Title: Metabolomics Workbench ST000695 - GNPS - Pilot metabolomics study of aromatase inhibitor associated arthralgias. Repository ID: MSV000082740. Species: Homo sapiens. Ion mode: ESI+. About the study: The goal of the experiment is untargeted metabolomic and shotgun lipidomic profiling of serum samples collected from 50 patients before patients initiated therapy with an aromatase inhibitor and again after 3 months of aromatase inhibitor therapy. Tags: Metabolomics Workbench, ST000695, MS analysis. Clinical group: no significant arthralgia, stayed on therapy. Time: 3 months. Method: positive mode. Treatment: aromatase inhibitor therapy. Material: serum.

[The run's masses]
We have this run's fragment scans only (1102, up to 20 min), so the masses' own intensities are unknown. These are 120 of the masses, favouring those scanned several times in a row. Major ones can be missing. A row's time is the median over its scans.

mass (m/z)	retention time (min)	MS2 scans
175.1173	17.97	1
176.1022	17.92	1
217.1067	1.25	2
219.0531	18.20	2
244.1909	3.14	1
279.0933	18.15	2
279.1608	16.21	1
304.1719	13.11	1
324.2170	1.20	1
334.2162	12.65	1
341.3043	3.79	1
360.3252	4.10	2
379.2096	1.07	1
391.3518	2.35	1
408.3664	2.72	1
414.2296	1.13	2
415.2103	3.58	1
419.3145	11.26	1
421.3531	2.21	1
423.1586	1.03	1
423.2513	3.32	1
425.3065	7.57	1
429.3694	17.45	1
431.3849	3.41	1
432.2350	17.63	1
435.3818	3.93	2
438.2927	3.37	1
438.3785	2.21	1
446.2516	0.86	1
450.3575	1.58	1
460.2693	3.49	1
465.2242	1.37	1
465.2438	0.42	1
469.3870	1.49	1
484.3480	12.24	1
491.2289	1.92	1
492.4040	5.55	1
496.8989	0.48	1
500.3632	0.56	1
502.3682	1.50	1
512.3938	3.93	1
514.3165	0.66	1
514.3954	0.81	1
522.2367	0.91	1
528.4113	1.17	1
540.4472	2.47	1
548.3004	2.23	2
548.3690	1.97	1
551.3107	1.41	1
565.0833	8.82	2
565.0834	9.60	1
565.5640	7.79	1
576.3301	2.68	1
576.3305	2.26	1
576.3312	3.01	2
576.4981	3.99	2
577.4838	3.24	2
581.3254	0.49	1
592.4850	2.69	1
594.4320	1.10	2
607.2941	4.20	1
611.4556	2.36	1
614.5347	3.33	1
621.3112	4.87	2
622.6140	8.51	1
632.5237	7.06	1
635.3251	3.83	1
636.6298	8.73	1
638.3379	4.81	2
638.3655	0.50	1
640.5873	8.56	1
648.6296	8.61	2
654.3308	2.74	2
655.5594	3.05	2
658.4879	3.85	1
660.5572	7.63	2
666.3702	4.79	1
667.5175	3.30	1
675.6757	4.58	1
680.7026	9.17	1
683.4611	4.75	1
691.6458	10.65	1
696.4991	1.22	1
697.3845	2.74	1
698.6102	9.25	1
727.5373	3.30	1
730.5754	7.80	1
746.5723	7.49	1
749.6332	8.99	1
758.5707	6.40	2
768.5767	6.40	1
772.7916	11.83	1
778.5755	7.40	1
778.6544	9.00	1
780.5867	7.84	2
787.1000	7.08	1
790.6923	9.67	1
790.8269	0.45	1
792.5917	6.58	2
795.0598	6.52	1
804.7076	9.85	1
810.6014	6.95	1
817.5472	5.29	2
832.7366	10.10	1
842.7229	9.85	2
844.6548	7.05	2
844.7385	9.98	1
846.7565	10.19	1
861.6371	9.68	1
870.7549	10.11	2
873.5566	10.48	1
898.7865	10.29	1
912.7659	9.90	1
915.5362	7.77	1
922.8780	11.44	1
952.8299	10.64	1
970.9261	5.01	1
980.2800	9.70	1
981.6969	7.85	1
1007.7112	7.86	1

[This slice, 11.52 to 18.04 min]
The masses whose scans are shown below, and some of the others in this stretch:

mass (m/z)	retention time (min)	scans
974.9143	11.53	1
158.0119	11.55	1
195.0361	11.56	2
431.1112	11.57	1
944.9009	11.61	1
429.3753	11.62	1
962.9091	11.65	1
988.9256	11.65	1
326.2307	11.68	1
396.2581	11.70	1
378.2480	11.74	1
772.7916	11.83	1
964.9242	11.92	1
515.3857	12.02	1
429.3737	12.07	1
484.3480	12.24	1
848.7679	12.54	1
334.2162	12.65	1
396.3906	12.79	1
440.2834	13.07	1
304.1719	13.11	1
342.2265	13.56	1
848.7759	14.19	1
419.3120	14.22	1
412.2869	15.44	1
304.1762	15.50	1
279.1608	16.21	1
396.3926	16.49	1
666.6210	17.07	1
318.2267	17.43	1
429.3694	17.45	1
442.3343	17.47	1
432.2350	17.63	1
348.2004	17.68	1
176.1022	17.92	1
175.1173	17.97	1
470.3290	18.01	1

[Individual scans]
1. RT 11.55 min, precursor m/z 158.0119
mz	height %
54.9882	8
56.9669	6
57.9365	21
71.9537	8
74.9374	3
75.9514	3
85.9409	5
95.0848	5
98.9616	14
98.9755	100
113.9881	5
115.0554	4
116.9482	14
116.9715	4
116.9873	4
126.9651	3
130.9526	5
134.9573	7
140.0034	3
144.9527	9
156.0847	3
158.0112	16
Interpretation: Likely inorganic or metal-containing ion.

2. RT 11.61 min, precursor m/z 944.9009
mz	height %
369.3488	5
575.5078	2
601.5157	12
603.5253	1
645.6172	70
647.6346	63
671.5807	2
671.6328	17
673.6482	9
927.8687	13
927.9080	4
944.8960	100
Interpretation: Fragment formulas: 671.6328 C45H83O3+, 647.6346 C43H83O3+, 645.6172 C43H81O3+. Ion formula probably C61H118NO5+.

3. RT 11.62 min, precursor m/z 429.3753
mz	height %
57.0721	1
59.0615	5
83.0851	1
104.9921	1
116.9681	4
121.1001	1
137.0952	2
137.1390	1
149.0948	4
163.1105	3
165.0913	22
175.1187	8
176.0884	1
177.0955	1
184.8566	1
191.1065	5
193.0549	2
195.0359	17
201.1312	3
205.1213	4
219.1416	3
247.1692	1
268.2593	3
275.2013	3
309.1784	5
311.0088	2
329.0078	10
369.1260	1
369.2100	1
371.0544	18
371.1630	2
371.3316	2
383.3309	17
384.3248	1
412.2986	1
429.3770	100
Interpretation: Composition C29H49O2+; not identified further. A better scan would help confirm this.

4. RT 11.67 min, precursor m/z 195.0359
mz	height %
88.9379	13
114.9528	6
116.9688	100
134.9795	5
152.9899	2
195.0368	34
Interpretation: Likely inorganic or metal-containing ion.

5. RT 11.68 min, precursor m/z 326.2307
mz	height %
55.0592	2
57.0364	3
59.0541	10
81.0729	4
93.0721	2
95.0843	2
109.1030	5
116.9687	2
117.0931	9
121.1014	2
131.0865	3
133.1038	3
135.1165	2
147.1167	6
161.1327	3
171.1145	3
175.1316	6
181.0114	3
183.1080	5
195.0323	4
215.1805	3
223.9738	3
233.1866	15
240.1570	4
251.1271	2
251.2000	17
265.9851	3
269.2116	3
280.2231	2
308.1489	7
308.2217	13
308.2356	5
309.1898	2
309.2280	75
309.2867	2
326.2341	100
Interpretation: Losses from the precursor: H2O to 308.2217, C2H5NO2 to 251.2000. Ion formula probably C18H32NO4+. May be an in-source fragment.

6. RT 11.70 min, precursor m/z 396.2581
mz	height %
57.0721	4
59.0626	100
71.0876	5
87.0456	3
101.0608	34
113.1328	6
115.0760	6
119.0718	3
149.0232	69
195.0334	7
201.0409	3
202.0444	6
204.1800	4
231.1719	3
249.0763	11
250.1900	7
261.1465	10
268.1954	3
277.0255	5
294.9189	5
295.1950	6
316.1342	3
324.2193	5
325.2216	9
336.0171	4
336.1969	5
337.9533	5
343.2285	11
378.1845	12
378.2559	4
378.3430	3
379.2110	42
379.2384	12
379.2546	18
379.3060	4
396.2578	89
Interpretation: Ion formula probably C18H38NO8+. Another ion of the same compound would help confirm this.

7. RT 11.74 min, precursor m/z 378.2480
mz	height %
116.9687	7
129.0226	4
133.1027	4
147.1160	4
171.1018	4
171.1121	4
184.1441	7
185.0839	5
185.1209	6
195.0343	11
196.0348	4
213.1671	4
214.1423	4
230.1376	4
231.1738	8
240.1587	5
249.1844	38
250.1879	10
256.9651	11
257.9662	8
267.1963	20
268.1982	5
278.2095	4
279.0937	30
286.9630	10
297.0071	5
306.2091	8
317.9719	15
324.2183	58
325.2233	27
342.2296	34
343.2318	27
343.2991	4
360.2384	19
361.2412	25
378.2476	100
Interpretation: Losses from the precursor: H2O to 360.2384, 2 H2O to 342.2296, 3 H2O to 324.2183. Peaks explained: 342.2296 C18H32NO5+, 324.2183 C18H30NO4+, 267.1963 C16H27O3+, 249.1844 C16H25O2+. C18H36NO7+; most likely C18H35NO7 as [M+H]+. No structure assigned.

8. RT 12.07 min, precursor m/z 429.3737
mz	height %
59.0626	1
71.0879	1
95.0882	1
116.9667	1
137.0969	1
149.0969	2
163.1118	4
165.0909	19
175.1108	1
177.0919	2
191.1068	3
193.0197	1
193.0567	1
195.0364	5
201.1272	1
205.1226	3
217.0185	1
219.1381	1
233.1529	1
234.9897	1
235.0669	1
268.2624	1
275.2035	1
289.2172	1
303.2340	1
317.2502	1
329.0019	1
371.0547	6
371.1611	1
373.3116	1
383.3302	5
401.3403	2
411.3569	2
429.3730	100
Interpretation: Assigned ions: 383.3302 C27H43O+, 165.0909 C10H13O2+. C29H49O2+; most likely C29H48O2 as [M+H]+. No structure assigned. Class: Prenol lipids.
Chance of each structure for C29H48O2 [M+H]+:
  Cc1c(C)c2c(c(C)c1O)CCC(C)(C=CCC(C)CCCC(C)CCCC(C)C)O2, p=25%
  C=C(C)C(CCC(C)CCCC(C)C)CCC1(C)CCc2c(C)c(O)c(C)c(C)c2O1, p=3%
  other, p=72%

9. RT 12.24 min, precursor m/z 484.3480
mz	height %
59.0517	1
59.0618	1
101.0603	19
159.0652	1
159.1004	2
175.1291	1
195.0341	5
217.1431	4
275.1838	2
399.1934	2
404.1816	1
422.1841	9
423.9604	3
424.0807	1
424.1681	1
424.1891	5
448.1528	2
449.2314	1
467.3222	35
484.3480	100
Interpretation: Losses from the precursor: NH3 to 467.3222. Formula candidates: C27H50NO4S+ 0.14.

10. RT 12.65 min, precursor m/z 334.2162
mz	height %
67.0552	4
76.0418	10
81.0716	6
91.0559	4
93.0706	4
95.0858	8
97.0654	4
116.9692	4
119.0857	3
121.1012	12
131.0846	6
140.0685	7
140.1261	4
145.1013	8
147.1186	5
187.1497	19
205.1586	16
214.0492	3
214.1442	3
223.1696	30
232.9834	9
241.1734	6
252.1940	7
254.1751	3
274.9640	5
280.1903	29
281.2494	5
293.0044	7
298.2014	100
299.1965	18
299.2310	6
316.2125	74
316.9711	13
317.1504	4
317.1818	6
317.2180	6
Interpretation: By mass alone: 145.1013 C11H13+, 121.1012 C9H13+, 95.0858 C7H11+.

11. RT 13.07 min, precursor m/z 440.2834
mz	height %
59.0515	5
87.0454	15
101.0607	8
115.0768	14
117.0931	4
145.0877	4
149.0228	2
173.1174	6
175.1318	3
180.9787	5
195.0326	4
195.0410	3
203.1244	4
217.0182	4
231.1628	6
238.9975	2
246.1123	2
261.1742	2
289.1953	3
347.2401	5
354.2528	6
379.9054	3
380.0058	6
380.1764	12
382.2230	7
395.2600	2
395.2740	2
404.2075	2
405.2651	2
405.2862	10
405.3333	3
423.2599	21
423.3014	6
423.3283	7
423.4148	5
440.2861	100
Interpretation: Losses from the precursor: NH3 to 423.2599. By mass alone: 115.0768 C6H11O2+, 101.0607 C5H9O2+, 87.0454 C4H7O2+.

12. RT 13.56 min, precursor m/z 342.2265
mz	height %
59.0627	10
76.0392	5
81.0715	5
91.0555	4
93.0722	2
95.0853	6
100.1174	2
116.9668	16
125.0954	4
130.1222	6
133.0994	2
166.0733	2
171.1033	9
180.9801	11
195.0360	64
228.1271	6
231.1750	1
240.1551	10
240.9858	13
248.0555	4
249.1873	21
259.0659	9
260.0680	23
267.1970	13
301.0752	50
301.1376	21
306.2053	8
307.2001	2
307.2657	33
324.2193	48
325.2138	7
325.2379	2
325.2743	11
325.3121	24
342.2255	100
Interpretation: Losses from the precursor: 2 H2O to 306.2053. By mass alone: 95.0853 C7H11+, 91.0555 C7H7+, 76.0392 C2H6NO2+.

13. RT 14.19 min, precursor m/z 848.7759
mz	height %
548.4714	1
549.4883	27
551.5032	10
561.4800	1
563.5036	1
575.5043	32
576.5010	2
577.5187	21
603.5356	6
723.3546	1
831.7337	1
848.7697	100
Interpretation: Fragments: 577.5187 C37H69O4+, 575.5043 C37H67O4+, 551.5032 C35H67O4+, 549.4883 C35H65O4+. Ion formula probably C53H102NO6+.

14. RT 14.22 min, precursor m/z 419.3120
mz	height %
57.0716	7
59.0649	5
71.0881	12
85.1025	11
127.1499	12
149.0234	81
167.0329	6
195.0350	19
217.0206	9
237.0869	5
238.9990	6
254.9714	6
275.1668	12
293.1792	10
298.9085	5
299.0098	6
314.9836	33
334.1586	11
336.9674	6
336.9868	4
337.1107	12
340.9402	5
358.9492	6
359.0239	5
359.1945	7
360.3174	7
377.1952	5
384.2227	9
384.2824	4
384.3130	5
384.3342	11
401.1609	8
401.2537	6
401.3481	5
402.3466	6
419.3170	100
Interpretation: Fragment formulas: 275.1668 C17H23O3+, 149.0234 C8H5O3+, 85.1025 C6H13+. [M+H]+ of C26H42O4; probably Diisononyl phthalate, CC(C)CCCCCCOC(=O)c1ccccc1C(=O)OCCCCCCC(C)C or a near isomer.

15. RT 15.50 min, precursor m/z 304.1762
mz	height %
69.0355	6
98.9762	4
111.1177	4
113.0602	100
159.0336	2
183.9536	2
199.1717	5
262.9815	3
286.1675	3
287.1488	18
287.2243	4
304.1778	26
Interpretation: Losses from the precursor: NH3 to 287.1488. Ion formula probably C14H26NO6+. The call may need more than this one scan.
Chance of each structure for C14H22O6 [M+NH4]+:
  C=C(C)C(=O)OCCOCCOCCOC(=O)C(=C)C, p=27%
  other, p=73%

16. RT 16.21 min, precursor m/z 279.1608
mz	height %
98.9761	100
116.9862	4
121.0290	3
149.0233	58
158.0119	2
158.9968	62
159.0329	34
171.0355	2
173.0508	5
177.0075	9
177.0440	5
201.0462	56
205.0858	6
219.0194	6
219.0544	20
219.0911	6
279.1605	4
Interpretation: Likely calcium adduct ion: CaC10H27N2O4+.

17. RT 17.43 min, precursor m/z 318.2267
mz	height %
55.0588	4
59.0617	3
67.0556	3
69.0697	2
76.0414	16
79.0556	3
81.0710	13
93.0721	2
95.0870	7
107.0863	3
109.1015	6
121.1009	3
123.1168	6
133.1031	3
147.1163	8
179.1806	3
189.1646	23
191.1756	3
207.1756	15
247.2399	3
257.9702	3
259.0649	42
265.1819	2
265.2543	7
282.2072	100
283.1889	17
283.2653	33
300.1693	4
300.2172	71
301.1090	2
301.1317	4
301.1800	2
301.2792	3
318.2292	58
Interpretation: Losses from the precursor: H2O to 300.2172, H2O + NH3 to 283.1889, 2 H2O to 282.2072. Fragment formulas: 300.2172 C16H30NO4+, 282.2072 C16H28NO3+, 207.1756 C14H23O+, 189.1646 C14H21+, 147.1163 C11H15+, 81.0710 C6H9+. Ion formula probably C16H32NO5+.

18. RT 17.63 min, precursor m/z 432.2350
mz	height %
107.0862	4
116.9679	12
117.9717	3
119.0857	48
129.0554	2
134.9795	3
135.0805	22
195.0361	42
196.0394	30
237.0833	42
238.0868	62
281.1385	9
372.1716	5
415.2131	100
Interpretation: By mass alone: 119.0857 C9H11+. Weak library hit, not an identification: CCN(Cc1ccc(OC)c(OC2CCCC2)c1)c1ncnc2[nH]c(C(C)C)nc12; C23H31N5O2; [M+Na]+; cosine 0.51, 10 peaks.

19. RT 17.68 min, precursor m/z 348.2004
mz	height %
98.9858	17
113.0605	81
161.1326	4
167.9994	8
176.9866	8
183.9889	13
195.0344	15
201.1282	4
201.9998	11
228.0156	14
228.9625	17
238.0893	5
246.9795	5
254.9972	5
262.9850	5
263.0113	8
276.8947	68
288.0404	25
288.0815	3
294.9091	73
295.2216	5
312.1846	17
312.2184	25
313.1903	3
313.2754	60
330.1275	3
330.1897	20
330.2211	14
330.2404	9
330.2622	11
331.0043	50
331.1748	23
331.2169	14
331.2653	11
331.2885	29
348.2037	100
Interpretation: Losses from the precursor: NH3 to 331.1748, H2O to 330.1897.

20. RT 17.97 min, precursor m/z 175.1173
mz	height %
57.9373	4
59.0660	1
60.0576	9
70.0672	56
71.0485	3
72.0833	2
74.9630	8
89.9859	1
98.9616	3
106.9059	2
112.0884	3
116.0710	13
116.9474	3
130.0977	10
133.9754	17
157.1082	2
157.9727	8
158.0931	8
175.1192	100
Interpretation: Assigned ions: 158.0931 C6H12N3O2+, 130.0977 C5H12N3O+, 116.0710 C5H10NO2+. Composition C6H15N4O2+; not identified further.

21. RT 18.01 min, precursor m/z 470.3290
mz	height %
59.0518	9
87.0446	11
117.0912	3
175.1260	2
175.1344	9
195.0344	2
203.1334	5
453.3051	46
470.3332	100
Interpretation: Losses from the precursor: NH3 to 453.3051. By mass alone: 87.0446 C4H7O2+. Formula candidates: C26H48NO4S+ 0.45.

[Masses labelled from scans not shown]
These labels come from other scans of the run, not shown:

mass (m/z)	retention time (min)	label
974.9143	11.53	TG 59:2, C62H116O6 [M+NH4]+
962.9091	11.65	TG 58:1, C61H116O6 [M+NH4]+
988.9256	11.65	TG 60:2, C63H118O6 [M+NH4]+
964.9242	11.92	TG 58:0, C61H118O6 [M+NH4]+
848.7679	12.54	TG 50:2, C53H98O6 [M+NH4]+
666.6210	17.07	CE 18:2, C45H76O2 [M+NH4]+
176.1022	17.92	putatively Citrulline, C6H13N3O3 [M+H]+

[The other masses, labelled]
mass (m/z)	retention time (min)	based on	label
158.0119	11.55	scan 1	probably an inorganic or metal-containing ion
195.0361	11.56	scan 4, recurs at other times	probably an inorganic or metal-containing ion (perhaps background, or a peak's tail)
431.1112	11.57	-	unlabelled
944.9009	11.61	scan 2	tentatively C61H118NO5+
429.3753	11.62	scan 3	probably C29H49O2+
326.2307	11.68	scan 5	tentatively C18H32NO4+
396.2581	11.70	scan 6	tentatively C18H38NO8+
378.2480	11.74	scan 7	probably C18H35NO7 [M+H]+
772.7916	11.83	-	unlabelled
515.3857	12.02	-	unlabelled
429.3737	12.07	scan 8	probably C29H48O2 [M+H]+
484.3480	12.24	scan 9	unlabelled
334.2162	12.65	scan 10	unlabelled
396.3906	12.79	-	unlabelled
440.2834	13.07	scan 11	unlabelled
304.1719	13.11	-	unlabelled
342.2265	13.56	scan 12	unlabelled
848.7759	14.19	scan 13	tentatively C53H102NO6+
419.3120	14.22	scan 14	likely Diisononyl phthalate or an isomer, C26H42O4 [M+H]+, usually a lab contaminant
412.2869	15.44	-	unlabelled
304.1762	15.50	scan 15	tentatively C14H26NO6+
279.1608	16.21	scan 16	probably a calcium adduct ion
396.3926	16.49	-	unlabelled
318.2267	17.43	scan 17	tentatively C16H32NO5+
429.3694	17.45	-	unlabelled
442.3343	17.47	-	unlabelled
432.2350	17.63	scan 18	unlabelled
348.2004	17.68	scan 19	unlabelled
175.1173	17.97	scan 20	probably C6H15N4O2+
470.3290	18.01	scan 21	unlabelled